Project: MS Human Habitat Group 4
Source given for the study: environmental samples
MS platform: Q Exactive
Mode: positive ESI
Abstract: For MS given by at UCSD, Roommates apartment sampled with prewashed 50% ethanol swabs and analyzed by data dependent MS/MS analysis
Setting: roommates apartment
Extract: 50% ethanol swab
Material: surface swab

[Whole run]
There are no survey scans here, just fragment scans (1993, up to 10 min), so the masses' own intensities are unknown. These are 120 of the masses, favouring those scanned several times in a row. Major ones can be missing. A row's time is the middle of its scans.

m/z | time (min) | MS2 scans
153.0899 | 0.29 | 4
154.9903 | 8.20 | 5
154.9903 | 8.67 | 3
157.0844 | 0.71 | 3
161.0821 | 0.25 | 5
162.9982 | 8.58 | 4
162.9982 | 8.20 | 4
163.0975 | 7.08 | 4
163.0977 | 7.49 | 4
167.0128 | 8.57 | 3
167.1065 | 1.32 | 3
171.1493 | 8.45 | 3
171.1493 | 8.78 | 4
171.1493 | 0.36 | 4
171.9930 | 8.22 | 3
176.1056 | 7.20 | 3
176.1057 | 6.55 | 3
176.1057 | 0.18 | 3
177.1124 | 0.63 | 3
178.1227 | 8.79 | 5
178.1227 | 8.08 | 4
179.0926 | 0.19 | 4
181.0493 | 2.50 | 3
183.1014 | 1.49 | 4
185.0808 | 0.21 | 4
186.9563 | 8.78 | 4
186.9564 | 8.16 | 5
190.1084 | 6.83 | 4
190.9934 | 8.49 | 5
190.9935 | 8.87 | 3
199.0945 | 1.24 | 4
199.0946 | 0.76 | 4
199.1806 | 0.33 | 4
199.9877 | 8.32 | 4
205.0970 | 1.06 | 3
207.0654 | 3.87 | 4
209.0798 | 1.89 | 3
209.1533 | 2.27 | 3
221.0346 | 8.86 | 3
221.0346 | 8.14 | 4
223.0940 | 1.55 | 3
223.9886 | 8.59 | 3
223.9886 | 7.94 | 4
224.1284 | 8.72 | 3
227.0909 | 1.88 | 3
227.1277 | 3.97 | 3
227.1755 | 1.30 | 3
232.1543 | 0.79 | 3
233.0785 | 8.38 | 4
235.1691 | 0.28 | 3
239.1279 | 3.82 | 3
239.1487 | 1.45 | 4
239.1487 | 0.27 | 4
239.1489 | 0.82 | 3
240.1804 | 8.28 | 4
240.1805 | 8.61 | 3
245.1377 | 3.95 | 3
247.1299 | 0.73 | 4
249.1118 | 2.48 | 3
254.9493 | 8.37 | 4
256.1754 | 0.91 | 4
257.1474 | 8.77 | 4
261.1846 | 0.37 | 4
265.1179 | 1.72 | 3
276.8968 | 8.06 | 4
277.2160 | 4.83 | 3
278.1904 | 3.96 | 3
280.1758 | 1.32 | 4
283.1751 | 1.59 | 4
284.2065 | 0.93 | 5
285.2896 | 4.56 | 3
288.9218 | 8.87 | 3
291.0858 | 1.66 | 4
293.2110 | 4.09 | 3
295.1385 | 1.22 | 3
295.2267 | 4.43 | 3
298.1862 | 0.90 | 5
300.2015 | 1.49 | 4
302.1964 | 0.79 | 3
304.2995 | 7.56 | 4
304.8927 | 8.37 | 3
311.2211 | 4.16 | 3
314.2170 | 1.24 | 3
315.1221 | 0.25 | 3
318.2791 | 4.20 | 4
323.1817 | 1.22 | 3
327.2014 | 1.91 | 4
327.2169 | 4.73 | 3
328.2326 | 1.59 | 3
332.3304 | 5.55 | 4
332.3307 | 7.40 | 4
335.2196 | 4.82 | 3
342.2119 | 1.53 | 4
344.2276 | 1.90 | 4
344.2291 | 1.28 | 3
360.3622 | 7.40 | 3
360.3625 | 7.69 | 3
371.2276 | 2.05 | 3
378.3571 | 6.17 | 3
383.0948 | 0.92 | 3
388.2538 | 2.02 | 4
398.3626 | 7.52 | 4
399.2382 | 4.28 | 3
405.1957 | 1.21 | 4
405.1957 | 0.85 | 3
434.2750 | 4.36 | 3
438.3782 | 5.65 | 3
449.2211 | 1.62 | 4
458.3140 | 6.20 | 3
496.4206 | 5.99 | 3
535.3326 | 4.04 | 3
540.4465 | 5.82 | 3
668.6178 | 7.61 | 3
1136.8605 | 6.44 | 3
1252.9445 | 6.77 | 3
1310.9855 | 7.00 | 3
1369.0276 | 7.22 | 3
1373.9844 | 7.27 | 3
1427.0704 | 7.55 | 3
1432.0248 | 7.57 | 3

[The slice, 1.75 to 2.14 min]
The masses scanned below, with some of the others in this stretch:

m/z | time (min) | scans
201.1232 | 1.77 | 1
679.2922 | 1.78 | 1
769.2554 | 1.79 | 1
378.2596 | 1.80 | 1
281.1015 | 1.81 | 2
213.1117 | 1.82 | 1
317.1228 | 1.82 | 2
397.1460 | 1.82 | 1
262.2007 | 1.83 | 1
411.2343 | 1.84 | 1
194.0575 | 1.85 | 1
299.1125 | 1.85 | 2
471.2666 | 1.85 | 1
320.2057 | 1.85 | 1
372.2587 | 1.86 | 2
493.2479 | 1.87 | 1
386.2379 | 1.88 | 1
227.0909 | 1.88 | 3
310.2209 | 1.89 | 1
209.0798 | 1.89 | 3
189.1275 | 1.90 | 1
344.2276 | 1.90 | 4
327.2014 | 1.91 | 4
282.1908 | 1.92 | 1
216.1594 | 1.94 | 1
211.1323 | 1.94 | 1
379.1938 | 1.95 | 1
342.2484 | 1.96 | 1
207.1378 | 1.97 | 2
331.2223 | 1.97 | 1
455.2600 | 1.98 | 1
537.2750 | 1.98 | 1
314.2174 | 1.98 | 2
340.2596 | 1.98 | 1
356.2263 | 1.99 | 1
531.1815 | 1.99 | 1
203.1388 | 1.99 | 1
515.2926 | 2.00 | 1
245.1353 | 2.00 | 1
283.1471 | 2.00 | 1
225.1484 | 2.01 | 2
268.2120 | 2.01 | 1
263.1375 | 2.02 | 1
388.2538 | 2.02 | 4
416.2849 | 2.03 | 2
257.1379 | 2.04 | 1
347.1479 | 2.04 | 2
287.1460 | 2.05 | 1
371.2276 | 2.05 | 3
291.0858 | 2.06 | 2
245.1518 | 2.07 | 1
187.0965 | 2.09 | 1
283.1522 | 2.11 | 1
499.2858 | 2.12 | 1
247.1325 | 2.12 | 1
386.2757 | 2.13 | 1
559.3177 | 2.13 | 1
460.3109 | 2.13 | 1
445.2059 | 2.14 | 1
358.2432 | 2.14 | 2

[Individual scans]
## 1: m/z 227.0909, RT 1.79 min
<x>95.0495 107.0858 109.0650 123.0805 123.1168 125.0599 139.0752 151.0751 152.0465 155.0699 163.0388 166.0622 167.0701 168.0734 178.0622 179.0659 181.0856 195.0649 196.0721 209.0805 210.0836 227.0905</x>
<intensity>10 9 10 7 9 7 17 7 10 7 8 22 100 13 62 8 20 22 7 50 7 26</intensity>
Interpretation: Composition C11H15O5+; not identified further. May be an in-source fragment.
Assigned peaks: 95.0495 = C6H7O+; 107.0858 = C8H11+; 109.0650 = C7H9O+; 123.0805 = C8H11O+; 125.0599 = C7H9O2+; 139.0752 = C8H11O2+; 151.0751 = C9H11O2+; 155.0699 = C8H11O3+; 163.0388 = C9H7O3+; 166.0622 = C9H10O3+•; 167.0701 = C9H11O3+; 178.0622 = C10H10O3+•; 181.0856 = C10H13O3+; 195.0649 = C10H11O4+; 209.0805 = C11H13O4+; 227.0905 = C11H15O5+ (precursor)

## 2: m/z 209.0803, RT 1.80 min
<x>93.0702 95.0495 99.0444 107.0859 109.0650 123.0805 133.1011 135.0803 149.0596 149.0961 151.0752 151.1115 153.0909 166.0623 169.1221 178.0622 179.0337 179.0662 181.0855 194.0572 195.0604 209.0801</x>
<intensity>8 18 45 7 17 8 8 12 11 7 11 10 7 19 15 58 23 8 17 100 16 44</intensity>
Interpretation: Composition C11H13O4+; not identified further. May be an in-source fragment.
Assigned peaks: 93.0702 = C7H9+; 95.0495 = C6H7O+; 99.0444 = C5H7O2+; 107.0859 = C8H11+; 109.0650 = C7H9O+; 123.0805 = C8H11O+; 135.0803 = C9H11O+; 149.0596 = C9H9O2+; 151.0752 = C9H11O2+; 153.0909 = C9H13O2+; 166.0623 = C9H10O3+•; 178.0622 = C10H10O3+•; 179.0337 = C9H7O4+; 181.0855 = C10H13O3+; 194.0572 = C10H10O4+•; 209.0801 = C11H13O4+ (precursor)

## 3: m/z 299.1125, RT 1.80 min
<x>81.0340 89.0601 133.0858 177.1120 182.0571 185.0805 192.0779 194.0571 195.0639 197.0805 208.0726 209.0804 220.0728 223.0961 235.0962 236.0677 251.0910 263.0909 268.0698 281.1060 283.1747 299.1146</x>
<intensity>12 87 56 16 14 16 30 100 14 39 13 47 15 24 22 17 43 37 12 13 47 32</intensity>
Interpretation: Likely formula C14H18O7 ([M+H]+, ion C14H19O7+).
Assigned peaks: 81.0340 = C5H5O+; 89.0601 = C4H9O2+; 182.0571 = C9H10O4+•; 185.0805 = C9H13O4+; 192.0779 = C11H12O3+•; 194.0571 = C10H10O4+•; 197.0805 = C10H13O4+; 208.0726 = C11H12O4+•; 209.0804 = C11H13O4+; 220.0728 = C12H12O4+•; 223.0961 = C12H15O4+; 235.0962 = C13H15O4+; 236.0677 = C12H12O5+•; 251.0910 = C13H15O5+; 263.0909 = C14H15O5+; 299.1146 = C14H19O7+ (precursor)

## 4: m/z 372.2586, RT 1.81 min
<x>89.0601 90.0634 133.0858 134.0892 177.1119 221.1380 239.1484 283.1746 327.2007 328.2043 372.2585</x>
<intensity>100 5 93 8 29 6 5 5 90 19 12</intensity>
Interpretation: Likely formula C16H34O8 ([M+NH4]+, ion C16H38NO8+). Class: Organooxygen compounds.
Candidates for C16H34O8 [M+NH4]+, with the chance of each: CCOCCOCCOCCOCCOCCOCCOCCO: 20%; something else: 80%
Assigned peaks: 89.0601 = C4H9O2+; 239.1484 = C10H23O6+; 283.1746 = C12H27O7+; 327.2007 = C14H31O8+; 372.2585 = C16H38NO8+ (precursor)

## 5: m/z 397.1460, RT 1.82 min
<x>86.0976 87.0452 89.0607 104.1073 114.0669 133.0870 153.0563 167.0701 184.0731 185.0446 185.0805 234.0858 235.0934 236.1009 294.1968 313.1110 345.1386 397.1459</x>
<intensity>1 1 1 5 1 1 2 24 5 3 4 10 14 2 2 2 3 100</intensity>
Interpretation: Likely formula C17H26O9 ([M+Na]+, ion C17H26NaO9+).
Candidates for C17H26O9 [M+Na]+, with the chance of each: Dihydrosyringin, COc1cc(CCCO)cc(OC)c1OC1OC(CO)C(O)C(O)C1O: 25%; something else: 75%
Assigned peaks: 167.0701 = C9H11O3+; 185.0446 = C8H9O5+; 185.0805 = C9H13O4+; 234.0858 = C11H15NaO4+•; 235.0934 = C11H16NaO4+; 397.1459 = C17H26NaO9+ (precursor)

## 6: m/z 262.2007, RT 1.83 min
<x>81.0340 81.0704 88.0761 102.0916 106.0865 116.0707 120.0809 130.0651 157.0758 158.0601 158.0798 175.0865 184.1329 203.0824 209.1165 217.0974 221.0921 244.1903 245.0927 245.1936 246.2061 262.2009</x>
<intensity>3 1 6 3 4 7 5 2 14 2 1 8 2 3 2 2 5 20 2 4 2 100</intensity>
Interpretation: Tentative composition C13H28NO4+.
Candidates for C13H27NO4 [M+H]+, with the chance of each: 2-heptyl-2-(hydroxymethyl)piperidine-3,4,5-triol, CCCCCCCC1(CO)NCC(O)C(O)C1O: 14%; CCCCC(O)CCCC(=O)N(CCO)CCO (in silico): 3%; CCCCCCC(O)CC(=O)N(CCO)CCO (in silico): 3%; something else: 80%
Assigned peaks: 81.0340 = C5H5O+; 81.0704 = C6H9+; 88.0761 = C4H10NO+; 102.0916 = C5H12NO+; 106.0865 = C4H12NO2+; 116.0707 = C5H10NO2+; 120.0809 = C8H10N+; 184.1329 = C10H18NO2+; 244.1903 = C13H26NO3+; 262.2009 = C13H28NO4+ (precursor)

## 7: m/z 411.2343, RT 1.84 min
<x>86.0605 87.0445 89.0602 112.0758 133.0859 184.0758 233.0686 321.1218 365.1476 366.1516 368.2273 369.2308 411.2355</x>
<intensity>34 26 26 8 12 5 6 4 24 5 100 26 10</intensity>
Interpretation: Fragments with one fitting formula: 112.0758 C6H10NO+, 89.0602 C4H9O2+, 87.0445 C4H7O2+, 86.0605 C4H8NO+. Often a marker: 89.0602 (polyethylene glycol unit); isomers are possible. No confident formula. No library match.

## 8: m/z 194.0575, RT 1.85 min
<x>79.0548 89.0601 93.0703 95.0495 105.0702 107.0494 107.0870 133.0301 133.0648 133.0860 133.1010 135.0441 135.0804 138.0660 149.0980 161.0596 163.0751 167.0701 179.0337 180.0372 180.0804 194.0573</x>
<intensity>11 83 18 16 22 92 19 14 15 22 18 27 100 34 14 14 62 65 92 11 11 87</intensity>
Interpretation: Fragments with one fitting formula: 138.0660 C6H8N3O+, 95.0495 C6H7O+, 89.0601 C4H9O2+, 79.0548 C6H7+. Often a marker: 89.0601 (polyethylene glycol unit); isomers are possible. No confident formula. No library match.

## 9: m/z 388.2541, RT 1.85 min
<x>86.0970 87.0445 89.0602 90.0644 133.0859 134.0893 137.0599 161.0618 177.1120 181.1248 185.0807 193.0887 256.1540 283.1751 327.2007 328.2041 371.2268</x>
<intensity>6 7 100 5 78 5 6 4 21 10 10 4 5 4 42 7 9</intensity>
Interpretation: [M+NH4]+ of C16H34O9, probably Octaethylene glycol, OCCOCCOCCOCCOCCOCCOCCOCCO. Class: Organooxygen compounds.
Candidates for C16H34O9 [M+NH4]+, with the chance of each: Octaethylene glycol, OCCOCCOCCOCCOCCOCCOCCOCCO: 86%; something else: 14%
Assigned peaks: 87.0445 = C4H7O2+; 89.0602 = C4H9O2+; 137.0599 = C8H9O2+; 185.0807 = C9H13O4+; 256.1540 = C13H22NO4+; 283.1751 = C12H27O7+; 327.2007 = C14H31O8+; 371.2268 = C16H35O9+

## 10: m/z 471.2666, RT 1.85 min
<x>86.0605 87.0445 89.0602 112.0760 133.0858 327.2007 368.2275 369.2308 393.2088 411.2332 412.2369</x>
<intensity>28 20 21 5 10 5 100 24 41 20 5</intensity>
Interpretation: Fragments with one fitting formula: 112.0760 C6H10NO+, 89.0602 C4H9O2+, 87.0445 C4H7O2+, 86.0605 C4H8NO+. Often a marker: 89.0602 (polyethylene glycol unit); isomers are possible. No confident formula. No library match.

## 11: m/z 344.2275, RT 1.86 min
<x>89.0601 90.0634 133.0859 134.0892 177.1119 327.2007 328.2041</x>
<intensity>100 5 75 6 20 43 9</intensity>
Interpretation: C14H30O8, seen as [M+NH4]+; assigned to heptaethylene glycol, OCCOCCOCCOCCOCCOCCOCCO. Class: Organooxygen compounds.
Candidates for C14H30O8 [M+NH4]+, with the chance of each: heptaethylene glycol, OCCOCCOCCOCCOCCOCCOCCO: 96%; something else: 4%
Assigned peaks: 89.0601 = C4H9O2+; 327.2007 = C14H31O8+

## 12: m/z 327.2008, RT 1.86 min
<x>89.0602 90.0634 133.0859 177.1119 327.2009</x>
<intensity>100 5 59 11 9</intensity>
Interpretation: Appears at about the same time as scan 11, and together they fit one molecule, C14H30O8, as [M+NH4]+ there and [M+H]+ here. The ion is then C14H31O8+.
Assigned peaks: 89.0602 = C4H9O2+; 327.2009 = C14H31O8+ (precursor)

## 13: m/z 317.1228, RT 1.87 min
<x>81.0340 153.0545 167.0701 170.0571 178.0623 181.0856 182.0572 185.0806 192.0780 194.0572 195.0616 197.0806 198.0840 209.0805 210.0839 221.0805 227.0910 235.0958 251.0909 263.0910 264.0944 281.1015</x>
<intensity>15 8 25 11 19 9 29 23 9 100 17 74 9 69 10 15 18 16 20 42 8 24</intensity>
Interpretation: Likely formula C14H20O8 ([M+H]+, ion C14H21O8+).
Assigned peaks: 81.0340 = C5H5O+; 153.0545 = C8H9O3+; 167.0701 = C9H11O3+; 170.0571 = C8H10O4+•; 178.0623 = C10H10O3+•; 181.0856 = C10H13O3+; 182.0572 = C9H10O4+•; 185.0806 = C9H13O4+; 194.0572 = C10H10O4+•; 197.0806 = C10H13O4+; 209.0805 = C11H13O4+; 221.0805 = C12H13O4+; 227.0910 = C11H15O5+; 235.0958 = C13H15O4+; 251.0909 = C13H15O5+; 263.0910 = C14H15O5+; 281.1015 = C14H17O6+

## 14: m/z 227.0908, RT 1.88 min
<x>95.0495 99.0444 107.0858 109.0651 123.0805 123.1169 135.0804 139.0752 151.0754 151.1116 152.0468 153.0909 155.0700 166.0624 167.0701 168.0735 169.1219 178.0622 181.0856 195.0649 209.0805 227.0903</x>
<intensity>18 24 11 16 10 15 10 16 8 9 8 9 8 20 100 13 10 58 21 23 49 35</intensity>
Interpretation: Composition C11H15O5+; not identified further. May be an in-source fragment.
Assigned peaks: 95.0495 = C6H7O+; 99.0444 = C5H7O2+; 107.0858 = C8H11+; 109.0651 = C7H9O+; 123.0805 = C8H11O+; 135.0804 = C9H11O+; 139.0752 = C8H11O2+; 151.0754 = C9H11O2+; 153.0909 = C9H13O2+; 155.0700 = C8H11O3+; 166.0624 = C9H10O3+•; 167.0701 = C9H11O3+; 178.0622 = C10H10O3+•; 181.0856 = C10H13O3+; 195.0649 = C10H11O4+; 209.0805 = C11H13O4+; 227.0903 = C11H15O5+ (precursor)

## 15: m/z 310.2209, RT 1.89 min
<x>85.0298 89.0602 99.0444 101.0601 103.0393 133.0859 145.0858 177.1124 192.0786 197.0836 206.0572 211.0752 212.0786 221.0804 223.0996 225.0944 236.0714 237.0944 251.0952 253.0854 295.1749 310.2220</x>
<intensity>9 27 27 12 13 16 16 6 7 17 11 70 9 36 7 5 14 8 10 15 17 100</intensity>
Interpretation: Fragments with one fitting formula: 103.0393 C4H7O3+, 101.0601 C5H9O2+, 99.0444 C5H7O2+, 89.0602 C4H9O2+. Often a marker: 89.0602 (polyethylene glycol unit); isomers are possible. No confident formula. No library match.

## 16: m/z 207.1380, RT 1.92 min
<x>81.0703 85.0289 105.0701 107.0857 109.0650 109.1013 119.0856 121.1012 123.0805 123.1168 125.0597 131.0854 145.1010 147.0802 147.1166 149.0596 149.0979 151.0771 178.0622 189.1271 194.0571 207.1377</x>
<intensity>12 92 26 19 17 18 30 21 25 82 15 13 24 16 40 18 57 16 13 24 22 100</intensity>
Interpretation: Composition C13H19O2+; not identified further.
Candidates for C13H18O2 [M+H]+, with the chance of each: CC1=C(C(=O)C=CCO)C(C)(C)CC=C1: 16%; CC(=O)C=C(O)C1=C(C)C=CCC1(C)C: 9%; something else: 75%
Assigned peaks: 81.0703 = C6H9+; 85.0289 = C4H5O2+; 105.0701 = C8H9+; 107.0857 = C8H11+; 109.0650 = C7H9O+; 109.1013 = C8H13+; 119.0856 = C9H11+; 121.1012 = C9H13+; 123.0805 = C8H11O+; 123.1168 = C9H15+; 125.0597 = C7H9O2+; 131.0854 = C10H11+; 145.1010 = C11H13+; 147.0802 = C10H11O+; 147.1166 = C11H15+; 149.0596 = C9H9O2+; 189.1271 = C13H17O+; 207.1377 = C13H19O2+ (precursor)

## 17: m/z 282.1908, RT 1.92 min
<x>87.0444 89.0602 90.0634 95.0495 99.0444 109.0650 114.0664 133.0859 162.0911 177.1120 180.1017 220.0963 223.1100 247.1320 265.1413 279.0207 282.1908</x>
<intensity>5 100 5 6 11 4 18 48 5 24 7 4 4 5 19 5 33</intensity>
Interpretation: Likely formula C12H24O6 ([M+NH4]+, ion C12H28NO6+).
Candidates, with the chance of each: 18-Crown-6, C1COCCOCCOCCOCCOCCO1 as [M+NH4]+: 42%; NCCOCCOCCOCCOCCOCCO as [M+H]+: 11%; something else: 47%
Assigned peaks: 87.0444 = C4H7O2+; 89.0602 = C4H9O2+; 95.0495 = C6H7O+; 99.0444 = C5H7O2+; 109.0650 = C7H9O+; 180.1017 = C10H14NO2+; 282.1908 = C12H28NO6+ (precursor)

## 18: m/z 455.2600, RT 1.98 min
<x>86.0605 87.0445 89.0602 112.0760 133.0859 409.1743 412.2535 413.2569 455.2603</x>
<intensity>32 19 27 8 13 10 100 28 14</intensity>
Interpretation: Precursor loses HNCO to 412.2535. Fragments with one fitting formula: 112.0760 C6H10NO+, 89.0602 C4H9O2+, 87.0445 C4H7O2+, 86.0605 C4H8NO+. Often a marker: 89.0602 (polyethylene glycol unit); isomers are possible. No confident formula. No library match.

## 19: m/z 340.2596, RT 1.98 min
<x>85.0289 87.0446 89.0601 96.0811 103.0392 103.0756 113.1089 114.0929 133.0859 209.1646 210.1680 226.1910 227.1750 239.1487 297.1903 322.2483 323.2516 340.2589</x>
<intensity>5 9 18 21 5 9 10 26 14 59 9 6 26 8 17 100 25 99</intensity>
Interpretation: Likely formula C18H33N3O3 ([M+H]+, ion C18H34N3O3+).
Candidates, with the chance of each: O=C1CCCCCNC(=O)CCCCCNC(=O)CCCCCN1 as [M+H]+: 47%; 6-[6-(6-aminohexanoylamino)hexanoylamino]hexanoic acid, NCCCCCC(=O)NCCCCCC(=O)NCCCCCC(=O)O as [M+H-H2O]+: 9%; something else: 44%
Assigned peaks: 85.0289 = C4H5O2+; 87.0446 = C4H7O2+; 96.0811 = C6H10N+; 103.0392 = C4H7O3+; 103.0756 = C5H11O2+; 209.1646 = C12H21N2O+; 226.1910 = C12H24N3O+; 227.1750 = C12H23N2O2+; 322.2483 = C18H32N3O2+; 340.2589 = C18H34N3O3+ (precursor)

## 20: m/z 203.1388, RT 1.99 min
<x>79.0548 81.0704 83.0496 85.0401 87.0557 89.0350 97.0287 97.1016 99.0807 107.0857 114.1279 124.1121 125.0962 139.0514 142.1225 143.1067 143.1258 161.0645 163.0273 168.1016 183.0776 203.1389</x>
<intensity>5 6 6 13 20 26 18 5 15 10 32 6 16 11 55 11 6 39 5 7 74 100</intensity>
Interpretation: Composition C9H19N2O3+; not identified further.
Assigned peaks: 79.0548 = C6H7+; 81.0704 = C6H9+; 83.0496 = C5H7O+; 85.0401 = C3H5N2O+; 87.0557 = C3H7N2O+; 89.0350 = C2H5N2O2+; 97.0287 = C5H5O2+; 97.1016 = C7H13+; 99.0807 = C6H11O+; 107.0857 = C8H11+; 114.1279 = C7H16N+; 124.1121 = C8H14N+; 125.0962 = C8H13O+; 142.1225 = C8H16NO+; 143.1067 = C8H15O2+; 168.1016 = C9H14NO2+; 203.1389 = C9H19N2O3+ (precursor)

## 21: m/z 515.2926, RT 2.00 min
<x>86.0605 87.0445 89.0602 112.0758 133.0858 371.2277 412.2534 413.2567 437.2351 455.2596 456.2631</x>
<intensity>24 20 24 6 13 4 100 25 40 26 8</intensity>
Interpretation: Fragments with one fitting formula: 112.0758 C6H10NO+, 89.0602 C4H9O2+, 87.0445 C4H7O2+, 86.0605 C4H8NO+. Often a marker: 89.0602 (polyethylene glycol unit); isomers are possible. No confident formula. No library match.

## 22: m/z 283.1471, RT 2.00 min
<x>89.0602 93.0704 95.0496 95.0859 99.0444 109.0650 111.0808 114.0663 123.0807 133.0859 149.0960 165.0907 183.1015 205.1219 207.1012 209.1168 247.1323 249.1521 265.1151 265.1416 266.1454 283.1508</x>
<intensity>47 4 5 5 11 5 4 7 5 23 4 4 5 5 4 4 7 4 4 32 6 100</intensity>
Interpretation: Fragments with one fitting formula: 123.0807 C8H11O+, 111.0808 C7H11O+, 109.0650 C7H9O+, 99.0444 C5H7O2+, 95.0859 C7H11+, 95.0496 C6H7O+, 93.0704 C7H9+, 89.0602 C4H9O2+. Often a marker: 89.0602 (polyethylene glycol unit); isomers are possible. No confident formula. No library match.

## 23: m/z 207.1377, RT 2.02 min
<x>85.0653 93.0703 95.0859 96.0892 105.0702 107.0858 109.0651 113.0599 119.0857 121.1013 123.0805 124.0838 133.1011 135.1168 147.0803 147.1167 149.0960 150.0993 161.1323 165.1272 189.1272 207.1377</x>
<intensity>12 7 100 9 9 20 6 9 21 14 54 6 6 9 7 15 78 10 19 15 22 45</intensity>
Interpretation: Composition C13H19O2+; not identified further.
Assigned peaks: 85.0653 = C5H9O+; 93.0703 = C7H9+; 95.0859 = C7H11+; 105.0702 = C8H9+; 107.0858 = C8H11+; 109.0651 = C7H9O+; 113.0599 = C6H9O2+; 119.0857 = C9H11+; 121.1013 = C9H13+; 123.0805 = C8H11O+; 135.1168 = C10H15+; 147.0803 = C10H11O+; 147.1167 = C11H15+; 149.0960 = C10H13O+; 161.1323 = C12H17+; 165.1272 = C11H17O+; 189.1272 = C13H17O+; 207.1377 = C13H19O2+ (precursor)

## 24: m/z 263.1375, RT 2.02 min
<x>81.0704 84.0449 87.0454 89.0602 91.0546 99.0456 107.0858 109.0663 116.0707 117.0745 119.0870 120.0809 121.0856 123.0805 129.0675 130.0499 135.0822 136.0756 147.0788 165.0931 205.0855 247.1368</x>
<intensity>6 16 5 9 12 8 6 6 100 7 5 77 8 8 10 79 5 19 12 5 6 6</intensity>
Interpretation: Fragments with one fitting formula: 130.0499 C5H8NO3+, 120.0809 C8H10N+, 116.0707 C5H10NO2+, 107.0858 C8H11+, 91.0546 C7H7+, 89.0602 C4H9O2+, 84.0449 C4H6NO+, 81.0704 C6H9+. Often a marker: 120.0809 (phenylalanine immonium), 84.0449 (glutamate or glutamine fragment); isomers are possible. Formula candidates: C14H19N2O3+, score 0.10. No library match.

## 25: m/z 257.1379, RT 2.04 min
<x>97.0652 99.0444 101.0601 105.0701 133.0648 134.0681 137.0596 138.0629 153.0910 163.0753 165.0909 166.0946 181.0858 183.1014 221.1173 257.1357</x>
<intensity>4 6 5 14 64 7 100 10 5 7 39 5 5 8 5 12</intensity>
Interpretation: Likely formula C13H20O5 ([M+H]+, ion C13H21O5+).
Candidates for C13H20O5 [M+H]+, with the chance of each: 2-[4-(3-Hydroxypropyl)-2-methoxyphenoxy]-1,3-propanediol, COc1cc(CCCO)ccc1OC(CO)CO: 18%; something else: 82%
Assigned peaks: 97.0652 = C6H9O+; 99.0444 = C5H7O2+; 101.0601 = C5H9O2+; 105.0701 = C8H9+; 133.0648 = C9H9O+; 137.0596 = C8H9O2+; 153.0910 = C9H13O2+; 163.0753 = C10H11O2+; 165.0909 = C10H13O2+; 181.0858 = C10H13O3+; 183.1014 = C10H15O3+; 221.1173 = C13H17O3+; 257.1357 = C13H21O5+ (precursor)

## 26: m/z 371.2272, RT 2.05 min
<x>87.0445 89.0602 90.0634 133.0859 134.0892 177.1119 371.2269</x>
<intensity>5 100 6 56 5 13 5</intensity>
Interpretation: Elutes with scan 9, and together they fit one molecule, C16H34O9, as [M+NH4]+ there and [M+H]+ here. C16H34O9, seen as [M+H]+; assigned to Octaethylene glycol, OCCOCCOCCOCCOCCOCCOCCOCCO. Class: Organooxygen compounds.
Candidates for C16H34O9 [M+H]+, with the chance of each: Octaethylene glycol, OCCOCCOCCOCCOCCOCCOCCOCCO: 92%; something else: 8%
Assigned peaks: 87.0445 = C4H7O2+; 89.0602 = C4H9O2+; 371.2269 = C16H35O9+ (precursor)

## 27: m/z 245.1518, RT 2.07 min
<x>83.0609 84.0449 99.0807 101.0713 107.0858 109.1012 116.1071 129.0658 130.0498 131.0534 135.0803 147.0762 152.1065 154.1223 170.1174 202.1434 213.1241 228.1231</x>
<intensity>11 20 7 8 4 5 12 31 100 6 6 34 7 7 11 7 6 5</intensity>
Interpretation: Fragments with one fitting formula: 109.1012 C8H13+, 101.0713 C4H9N2O+, 99.0807 C6H11O+, 84.0449 C4H6NO+, 83.0609 C4H7N2+. Often a marker: 84.0449 (glutamate or glutamine fragment); isomers are possible. No confident formula. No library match.

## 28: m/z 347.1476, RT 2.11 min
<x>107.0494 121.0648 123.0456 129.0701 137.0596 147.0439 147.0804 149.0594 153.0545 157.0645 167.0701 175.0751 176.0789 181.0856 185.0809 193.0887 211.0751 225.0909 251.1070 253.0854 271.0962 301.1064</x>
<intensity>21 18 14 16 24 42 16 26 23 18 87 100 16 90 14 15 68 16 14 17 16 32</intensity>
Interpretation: Composition C19H23O6+; not identified further.
Assigned peaks: 107.0494 = C7H7O+; 121.0648 = C8H9O+; 129.0701 = C10H9+; 137.0596 = C8H9O2+; 147.0439 = C9H7O2+; 147.0804 = C10H11O+; 149.0594 = C9H9O2+; 153.0545 = C8H9O3+; 157.0645 = C11H9O+; 167.0701 = C9H11O3+; 175.0751 = C11H11O2+; 181.0856 = C10H13O3+; 185.0809 = C9H13O4+; 211.0751 = C14H11O2+; 225.0909 = C15H13O2+; 251.1070 = C17H15O2+; 253.0854 = C16H13O3+; 271.0962 = C16H15O4+; 301.1064 = C17H17O5+

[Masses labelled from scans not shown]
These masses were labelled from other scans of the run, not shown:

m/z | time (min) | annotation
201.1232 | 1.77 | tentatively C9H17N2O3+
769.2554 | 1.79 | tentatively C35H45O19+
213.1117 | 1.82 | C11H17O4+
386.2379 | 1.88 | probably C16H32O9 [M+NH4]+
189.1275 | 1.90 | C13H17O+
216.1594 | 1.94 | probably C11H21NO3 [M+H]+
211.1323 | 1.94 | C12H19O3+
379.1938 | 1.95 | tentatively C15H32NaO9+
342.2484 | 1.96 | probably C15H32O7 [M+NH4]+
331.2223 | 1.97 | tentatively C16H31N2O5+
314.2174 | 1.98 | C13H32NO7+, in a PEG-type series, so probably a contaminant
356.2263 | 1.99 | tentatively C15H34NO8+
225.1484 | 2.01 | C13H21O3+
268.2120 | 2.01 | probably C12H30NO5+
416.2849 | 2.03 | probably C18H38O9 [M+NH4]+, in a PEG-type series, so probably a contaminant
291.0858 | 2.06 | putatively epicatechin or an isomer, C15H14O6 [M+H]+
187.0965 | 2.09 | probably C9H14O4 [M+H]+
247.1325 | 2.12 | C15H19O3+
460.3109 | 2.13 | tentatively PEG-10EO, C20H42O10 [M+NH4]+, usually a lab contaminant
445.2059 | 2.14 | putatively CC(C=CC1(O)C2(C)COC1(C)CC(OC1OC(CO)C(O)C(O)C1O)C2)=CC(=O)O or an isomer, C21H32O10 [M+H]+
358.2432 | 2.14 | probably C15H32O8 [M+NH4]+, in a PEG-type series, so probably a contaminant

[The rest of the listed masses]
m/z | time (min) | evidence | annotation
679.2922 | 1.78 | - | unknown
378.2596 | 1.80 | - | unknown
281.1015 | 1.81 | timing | probably [M+H-2H2O]+ of the molecule that gives 317.1228 (C14H20O8)
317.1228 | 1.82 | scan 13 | probably C14H20O8 [M+H]+
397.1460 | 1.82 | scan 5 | probably C17H26O9 [M+Na]+
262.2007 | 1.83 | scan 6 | tentatively C13H28NO4+
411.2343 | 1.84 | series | likely an ethoxylated polymer, in a series 44.026 Da apart in neutral mass
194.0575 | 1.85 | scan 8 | unknown
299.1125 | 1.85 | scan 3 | probably C14H18O7 [M+H]+
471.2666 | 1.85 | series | likely an ethoxylated polymer, in a series 44.026 Da apart in neutral mass
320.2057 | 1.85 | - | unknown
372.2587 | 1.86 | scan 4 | probably C16H34O8 [M+NH4]+, in a PEG-type series, so probably a contaminant
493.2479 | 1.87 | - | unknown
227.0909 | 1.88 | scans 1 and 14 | C11H15O5+
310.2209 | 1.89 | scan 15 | unknown
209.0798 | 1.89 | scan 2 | C11H13O4+
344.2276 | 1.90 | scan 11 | heptaethylene glycol, C14H30O8 [M+NH4]+, usually a lab contaminant
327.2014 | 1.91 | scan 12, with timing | probably [M+H]+ of the molecule that gives 344.2276 (heptaethylene glycol), usually a lab contaminant
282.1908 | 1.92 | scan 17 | probably C12H24O6 [M+NH4]+
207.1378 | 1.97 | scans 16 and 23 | C13H19O2+
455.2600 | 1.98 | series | likely an ethoxylated polymer, in a series 44.026 Da apart in neutral mass
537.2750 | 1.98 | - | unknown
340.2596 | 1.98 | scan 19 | probably C18H33N3O3 [M+H]+
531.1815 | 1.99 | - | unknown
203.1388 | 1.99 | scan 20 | C9H19N2O3+
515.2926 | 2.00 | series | likely an ethoxylated polymer, in a series 44.026 Da apart in neutral mass
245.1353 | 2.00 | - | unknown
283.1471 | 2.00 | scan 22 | unknown
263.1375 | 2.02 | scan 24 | unknown
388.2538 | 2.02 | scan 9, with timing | probably [M+NH4]+ of the molecule that gives 371.2276 (Octaethylene glycol), usually a lab contaminant
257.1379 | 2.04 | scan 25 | probably C13H20O5 [M+H]+
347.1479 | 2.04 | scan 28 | C19H23O6+
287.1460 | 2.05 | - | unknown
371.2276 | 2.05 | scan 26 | Octaethylene glycol, C16H34O9 [M+H]+, usually a lab contaminant
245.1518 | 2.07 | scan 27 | unknown
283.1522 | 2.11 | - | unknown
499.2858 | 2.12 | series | likely an ethoxylated polymer, in a series 44.026 Da apart in neutral mass
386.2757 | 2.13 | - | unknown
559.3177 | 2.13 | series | likely an ethoxylated polymer, in a series 44.026 Da apart in neutral mass

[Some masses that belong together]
- At 1.82 min, 2 masses probably come from one molecule, C14H20O8: 317.1228 [M+H]+ and 281.1015 [M+H-2H2O]+.
- At 1.90 min, 2 masses probably come from one molecule, heptaethylene glycol (C14H30O8), usually a lab contaminant: 344.2276 [M+NH4]+ and 327.2014 [M+H]+.
- At 2.05 min, 2 masses probably come from one molecule, Octaethylene glycol (C16H34O9), usually a lab contaminant: 371.2276 [M+H]+ and 388.2538 [M+NH4]+.